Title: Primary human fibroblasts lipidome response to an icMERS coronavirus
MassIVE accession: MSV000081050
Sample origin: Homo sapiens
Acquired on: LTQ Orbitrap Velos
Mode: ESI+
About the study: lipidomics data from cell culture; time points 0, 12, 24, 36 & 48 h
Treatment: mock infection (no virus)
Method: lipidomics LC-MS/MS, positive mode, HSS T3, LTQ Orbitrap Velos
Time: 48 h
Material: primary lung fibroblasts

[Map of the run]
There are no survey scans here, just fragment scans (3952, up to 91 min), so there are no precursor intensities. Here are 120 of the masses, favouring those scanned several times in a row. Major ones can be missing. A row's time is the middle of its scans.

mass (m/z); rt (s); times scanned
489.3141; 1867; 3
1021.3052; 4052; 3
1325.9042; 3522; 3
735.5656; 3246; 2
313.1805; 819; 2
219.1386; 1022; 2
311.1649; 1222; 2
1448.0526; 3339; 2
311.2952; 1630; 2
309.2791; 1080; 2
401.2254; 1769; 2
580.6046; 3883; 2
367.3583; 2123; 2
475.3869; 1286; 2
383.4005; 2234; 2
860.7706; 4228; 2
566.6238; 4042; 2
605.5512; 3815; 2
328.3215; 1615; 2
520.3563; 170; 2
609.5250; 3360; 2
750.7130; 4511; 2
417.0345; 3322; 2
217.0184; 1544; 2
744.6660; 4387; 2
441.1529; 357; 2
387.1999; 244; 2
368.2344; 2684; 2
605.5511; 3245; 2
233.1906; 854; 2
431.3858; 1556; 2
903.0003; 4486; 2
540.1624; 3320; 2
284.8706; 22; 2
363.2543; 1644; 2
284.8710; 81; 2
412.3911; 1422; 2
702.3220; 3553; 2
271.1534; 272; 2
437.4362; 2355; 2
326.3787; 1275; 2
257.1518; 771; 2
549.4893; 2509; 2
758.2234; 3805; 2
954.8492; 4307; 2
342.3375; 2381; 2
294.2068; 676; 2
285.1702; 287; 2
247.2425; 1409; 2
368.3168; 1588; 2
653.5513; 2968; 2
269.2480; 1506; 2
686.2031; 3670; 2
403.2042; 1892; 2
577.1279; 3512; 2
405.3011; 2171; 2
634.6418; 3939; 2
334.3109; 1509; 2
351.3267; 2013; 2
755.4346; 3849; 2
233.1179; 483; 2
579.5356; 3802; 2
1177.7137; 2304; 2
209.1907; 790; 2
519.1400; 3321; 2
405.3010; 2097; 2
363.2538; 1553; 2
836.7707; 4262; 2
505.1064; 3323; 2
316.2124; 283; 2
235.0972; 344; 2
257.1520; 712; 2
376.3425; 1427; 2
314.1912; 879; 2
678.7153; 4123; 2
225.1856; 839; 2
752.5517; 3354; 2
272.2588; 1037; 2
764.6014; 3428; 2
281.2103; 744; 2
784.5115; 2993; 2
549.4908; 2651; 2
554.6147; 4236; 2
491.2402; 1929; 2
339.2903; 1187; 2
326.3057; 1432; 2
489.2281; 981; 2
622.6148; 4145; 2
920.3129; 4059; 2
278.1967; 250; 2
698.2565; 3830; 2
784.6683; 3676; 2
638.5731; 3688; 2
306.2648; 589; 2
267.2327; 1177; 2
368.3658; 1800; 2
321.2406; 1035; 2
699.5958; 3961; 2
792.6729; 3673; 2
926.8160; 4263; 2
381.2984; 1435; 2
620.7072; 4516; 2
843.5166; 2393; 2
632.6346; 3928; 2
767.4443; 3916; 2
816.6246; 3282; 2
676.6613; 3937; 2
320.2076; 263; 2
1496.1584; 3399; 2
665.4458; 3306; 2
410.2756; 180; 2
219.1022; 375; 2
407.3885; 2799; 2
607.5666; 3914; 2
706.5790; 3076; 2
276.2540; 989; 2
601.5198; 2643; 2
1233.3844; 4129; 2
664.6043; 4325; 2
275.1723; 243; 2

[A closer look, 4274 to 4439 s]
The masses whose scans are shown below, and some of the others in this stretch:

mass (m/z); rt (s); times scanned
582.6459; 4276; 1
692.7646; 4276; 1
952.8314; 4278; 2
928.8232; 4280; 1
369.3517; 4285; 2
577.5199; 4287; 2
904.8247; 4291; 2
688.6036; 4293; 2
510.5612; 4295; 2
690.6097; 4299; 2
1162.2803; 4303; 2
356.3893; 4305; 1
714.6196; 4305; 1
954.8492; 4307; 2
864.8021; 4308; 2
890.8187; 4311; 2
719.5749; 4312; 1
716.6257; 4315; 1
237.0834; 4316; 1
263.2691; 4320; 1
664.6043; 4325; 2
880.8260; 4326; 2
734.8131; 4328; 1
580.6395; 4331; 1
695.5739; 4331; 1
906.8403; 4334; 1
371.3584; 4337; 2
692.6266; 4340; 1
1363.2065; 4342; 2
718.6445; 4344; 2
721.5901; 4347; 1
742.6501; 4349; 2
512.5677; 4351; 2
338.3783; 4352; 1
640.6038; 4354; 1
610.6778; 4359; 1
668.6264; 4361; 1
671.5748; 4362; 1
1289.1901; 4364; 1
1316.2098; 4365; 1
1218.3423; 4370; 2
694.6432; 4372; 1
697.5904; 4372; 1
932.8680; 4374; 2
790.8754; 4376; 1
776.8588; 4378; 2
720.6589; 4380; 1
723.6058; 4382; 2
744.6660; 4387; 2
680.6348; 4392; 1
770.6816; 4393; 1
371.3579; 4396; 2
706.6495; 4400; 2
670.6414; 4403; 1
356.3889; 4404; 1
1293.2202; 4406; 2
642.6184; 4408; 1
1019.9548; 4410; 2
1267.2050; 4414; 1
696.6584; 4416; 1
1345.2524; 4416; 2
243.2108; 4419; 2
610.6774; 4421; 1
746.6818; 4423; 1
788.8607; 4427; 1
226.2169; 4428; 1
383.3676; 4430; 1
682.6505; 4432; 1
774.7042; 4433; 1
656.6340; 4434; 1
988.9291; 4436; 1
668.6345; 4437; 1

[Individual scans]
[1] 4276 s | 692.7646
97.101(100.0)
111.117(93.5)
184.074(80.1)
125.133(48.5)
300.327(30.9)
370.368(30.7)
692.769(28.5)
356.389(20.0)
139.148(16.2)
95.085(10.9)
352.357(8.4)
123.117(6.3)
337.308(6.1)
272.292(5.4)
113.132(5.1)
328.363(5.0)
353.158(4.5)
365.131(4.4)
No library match. No formula scored well. By mass alone: 139.148 C10H19+, 125.133 C9H17+, 111.117 C8H15+, 97.101 C7H13+, 95.085 C7H11+.

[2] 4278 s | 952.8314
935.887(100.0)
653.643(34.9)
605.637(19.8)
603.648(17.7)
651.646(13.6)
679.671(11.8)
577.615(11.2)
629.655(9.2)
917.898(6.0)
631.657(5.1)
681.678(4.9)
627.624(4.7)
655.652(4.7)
Fragment formulas: 681.678 C44H89O4+, 653.643 C42H85O4+, 651.646 C46H83O+. Best ion formula, uncertain: C61H110NO6+.

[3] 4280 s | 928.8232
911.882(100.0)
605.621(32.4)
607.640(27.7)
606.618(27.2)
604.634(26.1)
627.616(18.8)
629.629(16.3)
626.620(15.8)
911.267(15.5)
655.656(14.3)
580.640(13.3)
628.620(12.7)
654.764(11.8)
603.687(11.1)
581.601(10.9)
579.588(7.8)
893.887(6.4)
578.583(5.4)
Best ion formula, uncertain: C59H108NO6+. What was isolated is the M+2 isotope of that ion.

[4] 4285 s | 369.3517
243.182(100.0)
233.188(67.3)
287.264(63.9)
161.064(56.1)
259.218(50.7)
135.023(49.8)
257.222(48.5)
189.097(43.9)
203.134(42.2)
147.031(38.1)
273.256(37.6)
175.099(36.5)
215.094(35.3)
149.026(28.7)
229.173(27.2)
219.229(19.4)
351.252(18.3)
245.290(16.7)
Composition C27H45+; not identified further. A better scan would help confirm this. Some main peaks are unassigned, so the spectrum may be mixed.

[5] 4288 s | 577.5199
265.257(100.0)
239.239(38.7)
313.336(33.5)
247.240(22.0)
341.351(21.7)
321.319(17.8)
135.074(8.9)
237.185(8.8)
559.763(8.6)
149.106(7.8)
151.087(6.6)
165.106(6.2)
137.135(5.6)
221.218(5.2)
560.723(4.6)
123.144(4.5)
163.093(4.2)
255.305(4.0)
Fragments: 255.305 C18H39+, 237.185 C15H25O2+. Best ion formula, uncertain: C37H69O4+.

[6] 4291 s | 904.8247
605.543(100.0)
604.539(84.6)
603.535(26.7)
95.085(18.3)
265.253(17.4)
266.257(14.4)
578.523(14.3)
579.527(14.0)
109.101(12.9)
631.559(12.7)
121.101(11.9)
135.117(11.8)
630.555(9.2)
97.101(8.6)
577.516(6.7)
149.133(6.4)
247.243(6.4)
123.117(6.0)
Composition C57H108NO6+; not identified further. What was isolated is the M+2 isotope of that ion.

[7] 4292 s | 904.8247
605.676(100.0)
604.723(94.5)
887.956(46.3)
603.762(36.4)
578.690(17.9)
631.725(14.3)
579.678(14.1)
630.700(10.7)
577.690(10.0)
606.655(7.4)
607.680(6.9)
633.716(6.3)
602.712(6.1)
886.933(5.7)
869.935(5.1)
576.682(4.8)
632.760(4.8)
Composition C57H108NO6+; not identified further. What was isolated is the M+2 isotope of that ion.

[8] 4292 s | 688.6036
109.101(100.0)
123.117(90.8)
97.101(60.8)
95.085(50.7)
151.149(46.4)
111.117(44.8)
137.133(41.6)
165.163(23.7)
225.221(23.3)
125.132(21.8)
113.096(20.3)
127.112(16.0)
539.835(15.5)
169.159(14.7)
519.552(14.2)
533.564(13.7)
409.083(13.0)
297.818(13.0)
Fragment formulas: 123.117 C9H15+, 109.101 C8H13+. Best ion formula, uncertain: C47H78NO2+.

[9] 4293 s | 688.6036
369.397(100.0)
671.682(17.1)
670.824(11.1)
Best ion formula, uncertain: C47H78NO2+.

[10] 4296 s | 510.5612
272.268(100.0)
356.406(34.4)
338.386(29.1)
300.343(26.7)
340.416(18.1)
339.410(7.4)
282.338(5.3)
Composition C34H72NO+; not identified further. A better scan would help confirm this. Some main peaks are unassigned, so the spectrum may be mixed.

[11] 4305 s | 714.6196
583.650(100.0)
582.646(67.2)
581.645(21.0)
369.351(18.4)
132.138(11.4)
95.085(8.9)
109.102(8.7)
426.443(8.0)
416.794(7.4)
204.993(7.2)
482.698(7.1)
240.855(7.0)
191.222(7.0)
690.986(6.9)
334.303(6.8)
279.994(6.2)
Fragment formulas: 369.351 C27H45+, 95.085 C7H11+. Best ion formula, uncertain: C49H80NO2+. Some main peaks are unassigned, so the spectrum may be mixed.

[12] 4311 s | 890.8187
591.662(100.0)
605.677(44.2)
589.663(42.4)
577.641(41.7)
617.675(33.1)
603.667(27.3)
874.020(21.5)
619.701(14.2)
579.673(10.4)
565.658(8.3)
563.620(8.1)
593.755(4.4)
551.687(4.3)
Best ion formula, uncertain: C56H108NO6+.

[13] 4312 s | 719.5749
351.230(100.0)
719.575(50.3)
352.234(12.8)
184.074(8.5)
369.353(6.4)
Peaks explained: 369.353 C27H45+, 351.230 C22H32NaO2+. Probably CE 22:6, C49H76O2, as [M+Na]+.

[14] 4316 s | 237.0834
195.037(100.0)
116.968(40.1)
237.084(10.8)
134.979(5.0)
Likely inorganic or metal-containing ion.

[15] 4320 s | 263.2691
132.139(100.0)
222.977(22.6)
Best ion formula, uncertain: C14H35N2O2+.

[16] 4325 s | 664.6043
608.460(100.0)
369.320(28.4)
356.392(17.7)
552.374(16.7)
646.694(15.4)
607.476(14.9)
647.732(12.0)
Best ion formula, uncertain: C45H78NO2+. A better scan would help confirm this. Some main peaks are unassigned, so the spectrum may be mixed.

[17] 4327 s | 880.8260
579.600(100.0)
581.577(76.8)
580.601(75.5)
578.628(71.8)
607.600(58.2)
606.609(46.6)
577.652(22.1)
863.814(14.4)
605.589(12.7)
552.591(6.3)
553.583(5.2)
Best ion formula, uncertain: C55H108NO6+. What was isolated is the M+2 isotope of that ion.

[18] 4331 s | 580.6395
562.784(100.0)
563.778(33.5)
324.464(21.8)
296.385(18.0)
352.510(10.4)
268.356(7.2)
Likely inorganic or metal-containing ion. A better scan would help confirm this.

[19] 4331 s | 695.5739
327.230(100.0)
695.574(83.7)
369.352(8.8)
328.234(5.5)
Fragment formulas: 369.352 C27H45+, 327.230 C20H32NaO2+. Probably CE 20:4, C47H76O2, as [M+Na]+.

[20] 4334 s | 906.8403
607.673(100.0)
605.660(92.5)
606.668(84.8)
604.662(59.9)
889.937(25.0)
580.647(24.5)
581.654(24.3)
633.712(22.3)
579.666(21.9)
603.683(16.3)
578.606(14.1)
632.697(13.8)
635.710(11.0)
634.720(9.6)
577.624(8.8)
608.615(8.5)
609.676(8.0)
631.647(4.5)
Best ion formula, uncertain: C57H110NO6+. What was isolated is the M+2 isotope of that ion.

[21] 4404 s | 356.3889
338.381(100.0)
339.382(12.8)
Best ion formula, uncertain: C23H50NO+. A better scan would help confirm this.

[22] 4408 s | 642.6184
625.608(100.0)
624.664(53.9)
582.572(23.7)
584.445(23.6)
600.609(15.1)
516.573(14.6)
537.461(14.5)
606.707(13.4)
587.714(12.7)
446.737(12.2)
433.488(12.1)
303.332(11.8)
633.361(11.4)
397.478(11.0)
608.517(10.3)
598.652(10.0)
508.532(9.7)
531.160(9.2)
Best ion formula, uncertain: C43H80NO2+. A better scan would help confirm this.

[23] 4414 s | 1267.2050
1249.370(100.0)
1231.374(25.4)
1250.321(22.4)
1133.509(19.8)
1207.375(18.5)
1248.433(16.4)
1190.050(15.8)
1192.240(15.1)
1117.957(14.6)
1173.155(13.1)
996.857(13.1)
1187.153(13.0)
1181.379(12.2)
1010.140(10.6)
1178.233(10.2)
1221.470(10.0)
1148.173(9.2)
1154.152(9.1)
Best ion formula, uncertain: C86H156NO4+. This ion alone may not settle the call. Some main peaks are unassigned, so the spectrum may be mixed.

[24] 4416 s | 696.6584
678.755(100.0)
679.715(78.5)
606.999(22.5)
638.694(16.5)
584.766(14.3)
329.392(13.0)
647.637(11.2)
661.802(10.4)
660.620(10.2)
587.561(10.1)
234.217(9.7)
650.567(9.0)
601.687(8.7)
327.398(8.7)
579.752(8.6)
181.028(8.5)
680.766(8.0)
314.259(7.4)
Likely inorganic or metal-containing ion.

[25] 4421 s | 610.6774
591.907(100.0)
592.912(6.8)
Likely inorganic or metal-containing ion. A better scan would help confirm this.

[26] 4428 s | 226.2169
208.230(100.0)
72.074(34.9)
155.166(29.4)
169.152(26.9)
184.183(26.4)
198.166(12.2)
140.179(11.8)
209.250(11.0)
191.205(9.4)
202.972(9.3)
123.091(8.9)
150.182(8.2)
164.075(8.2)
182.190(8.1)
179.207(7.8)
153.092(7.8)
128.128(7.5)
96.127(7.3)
Best ion formula, uncertain: C14H28NO+. A better scan would help confirm this. Some main peaks are unassigned, so the spectrum may be mixed.

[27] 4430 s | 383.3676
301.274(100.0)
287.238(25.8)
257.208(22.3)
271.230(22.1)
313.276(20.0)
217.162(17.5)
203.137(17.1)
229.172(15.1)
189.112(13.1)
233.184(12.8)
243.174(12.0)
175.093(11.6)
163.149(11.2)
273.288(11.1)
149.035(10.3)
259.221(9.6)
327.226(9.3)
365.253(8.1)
Composition C28H47+; not identified further. A better scan would help confirm this. Some main peaks are unassigned, so the spectrum may be mixed.

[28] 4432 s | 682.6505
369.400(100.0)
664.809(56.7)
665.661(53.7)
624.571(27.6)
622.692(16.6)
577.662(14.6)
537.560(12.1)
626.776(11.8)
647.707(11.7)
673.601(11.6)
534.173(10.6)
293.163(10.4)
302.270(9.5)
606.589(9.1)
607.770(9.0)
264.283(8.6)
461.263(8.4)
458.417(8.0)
Best ion formula, uncertain: C46H84NO2+. A better scan would help confirm this.

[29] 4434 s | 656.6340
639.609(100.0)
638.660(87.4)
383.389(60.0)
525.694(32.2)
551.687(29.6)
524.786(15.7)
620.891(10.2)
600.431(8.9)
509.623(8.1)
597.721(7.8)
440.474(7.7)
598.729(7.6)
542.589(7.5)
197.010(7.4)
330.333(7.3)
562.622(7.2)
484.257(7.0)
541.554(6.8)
Fragments: 639.609 C44H79O2+, 383.389 C25H51O2+. Best ion formula, uncertain: C44H82NO2+.

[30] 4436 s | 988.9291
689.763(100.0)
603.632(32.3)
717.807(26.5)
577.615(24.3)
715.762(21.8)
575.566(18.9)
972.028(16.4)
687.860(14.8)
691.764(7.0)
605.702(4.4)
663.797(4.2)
Best ion formula, uncertain: C63H122NO6+.

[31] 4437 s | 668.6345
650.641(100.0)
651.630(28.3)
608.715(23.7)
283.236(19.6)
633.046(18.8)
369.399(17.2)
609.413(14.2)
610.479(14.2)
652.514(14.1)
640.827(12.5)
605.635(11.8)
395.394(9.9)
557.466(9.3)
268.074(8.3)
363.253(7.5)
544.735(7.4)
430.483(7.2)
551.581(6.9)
Best ion formula, uncertain: C45H82NO2+. A better scan would help confirm this. Some main peaks are unassigned, so the spectrum may be mixed.

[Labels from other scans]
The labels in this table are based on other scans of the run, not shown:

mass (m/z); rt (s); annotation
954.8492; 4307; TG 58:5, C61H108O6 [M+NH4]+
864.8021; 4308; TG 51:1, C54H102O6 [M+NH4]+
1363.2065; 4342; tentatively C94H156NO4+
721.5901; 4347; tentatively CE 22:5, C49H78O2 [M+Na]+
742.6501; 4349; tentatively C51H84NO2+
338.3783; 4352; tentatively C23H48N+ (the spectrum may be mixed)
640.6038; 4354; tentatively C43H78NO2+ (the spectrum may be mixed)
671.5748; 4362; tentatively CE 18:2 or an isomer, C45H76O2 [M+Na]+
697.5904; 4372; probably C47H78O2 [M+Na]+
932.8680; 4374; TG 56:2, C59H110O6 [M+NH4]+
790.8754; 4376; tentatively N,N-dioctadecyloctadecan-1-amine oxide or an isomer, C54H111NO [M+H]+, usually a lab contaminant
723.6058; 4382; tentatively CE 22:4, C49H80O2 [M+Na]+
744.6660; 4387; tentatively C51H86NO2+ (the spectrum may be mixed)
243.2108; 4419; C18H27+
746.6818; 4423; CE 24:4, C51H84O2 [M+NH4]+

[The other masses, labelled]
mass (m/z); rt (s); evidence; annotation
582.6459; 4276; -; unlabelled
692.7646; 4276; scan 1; unlabelled
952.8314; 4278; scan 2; tentatively C61H110NO6+
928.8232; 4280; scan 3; perhaps an isotope peak of C59H108NO6+
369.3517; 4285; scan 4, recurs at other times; probably C27H45+ (the spectrum may be mixed) (perhaps background, or a peak's tail)
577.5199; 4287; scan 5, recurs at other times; tentatively C37H69O4+ (perhaps background, or a peak's tail)
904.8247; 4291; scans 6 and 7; perhaps an isotope peak of C57H108NO6+
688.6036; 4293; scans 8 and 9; tentatively C47H78NO2+
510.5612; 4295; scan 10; probably C34H72NO+ (the spectrum may be mixed)
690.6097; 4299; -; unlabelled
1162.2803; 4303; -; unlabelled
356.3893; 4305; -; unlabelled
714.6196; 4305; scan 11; tentatively C49H80NO2+ (the spectrum may be mixed)
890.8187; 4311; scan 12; tentatively C56H108NO6+
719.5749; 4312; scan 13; likely CE 22:6, C49H76O2 [M+Na]+
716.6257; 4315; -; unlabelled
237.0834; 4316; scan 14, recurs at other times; probably an inorganic or metal-containing ion (perhaps background, or a peak's tail)
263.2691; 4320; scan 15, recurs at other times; tentatively C14H35N2O2+ (perhaps background, or a peak's tail)
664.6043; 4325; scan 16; tentatively C45H78NO2+ (the spectrum may be mixed)
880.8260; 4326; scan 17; perhaps an isotope peak of C55H108NO6+
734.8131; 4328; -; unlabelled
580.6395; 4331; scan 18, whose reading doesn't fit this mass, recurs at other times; unlabelled (perhaps background, or a peak's tail)
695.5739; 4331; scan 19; likely CE 20:4, C47H76O2 [M+Na]+
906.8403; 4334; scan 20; perhaps an isotope peak of C57H110NO6+
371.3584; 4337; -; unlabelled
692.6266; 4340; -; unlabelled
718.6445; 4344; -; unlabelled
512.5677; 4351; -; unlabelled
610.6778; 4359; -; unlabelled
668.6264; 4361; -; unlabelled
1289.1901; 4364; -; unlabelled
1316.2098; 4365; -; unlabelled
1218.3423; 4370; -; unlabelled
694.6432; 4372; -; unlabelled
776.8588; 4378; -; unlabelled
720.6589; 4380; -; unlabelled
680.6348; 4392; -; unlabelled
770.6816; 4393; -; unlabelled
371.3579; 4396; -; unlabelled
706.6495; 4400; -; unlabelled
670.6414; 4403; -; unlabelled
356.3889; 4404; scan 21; tentatively C23H50NO+
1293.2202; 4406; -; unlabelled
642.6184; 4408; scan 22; tentatively C43H80NO2+
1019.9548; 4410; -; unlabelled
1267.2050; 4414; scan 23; tentatively C86H156NO4+ (the spectrum may be mixed)
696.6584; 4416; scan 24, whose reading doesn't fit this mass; unlabelled
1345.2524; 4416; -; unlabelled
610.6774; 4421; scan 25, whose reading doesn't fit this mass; unlabelled
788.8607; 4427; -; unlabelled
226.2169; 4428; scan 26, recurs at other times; tentatively C14H28NO+ (the spectrum may be mixed) (perhaps background, or a peak's tail)
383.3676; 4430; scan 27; probably C28H47+ (the spectrum may be mixed)
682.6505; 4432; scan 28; tentatively C46H84NO2+
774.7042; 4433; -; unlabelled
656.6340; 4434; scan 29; tentatively C44H82NO2+
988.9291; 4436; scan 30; tentatively C63H122NO6+
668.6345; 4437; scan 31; tentatively C45H82NO2+ (the spectrum may be mixed)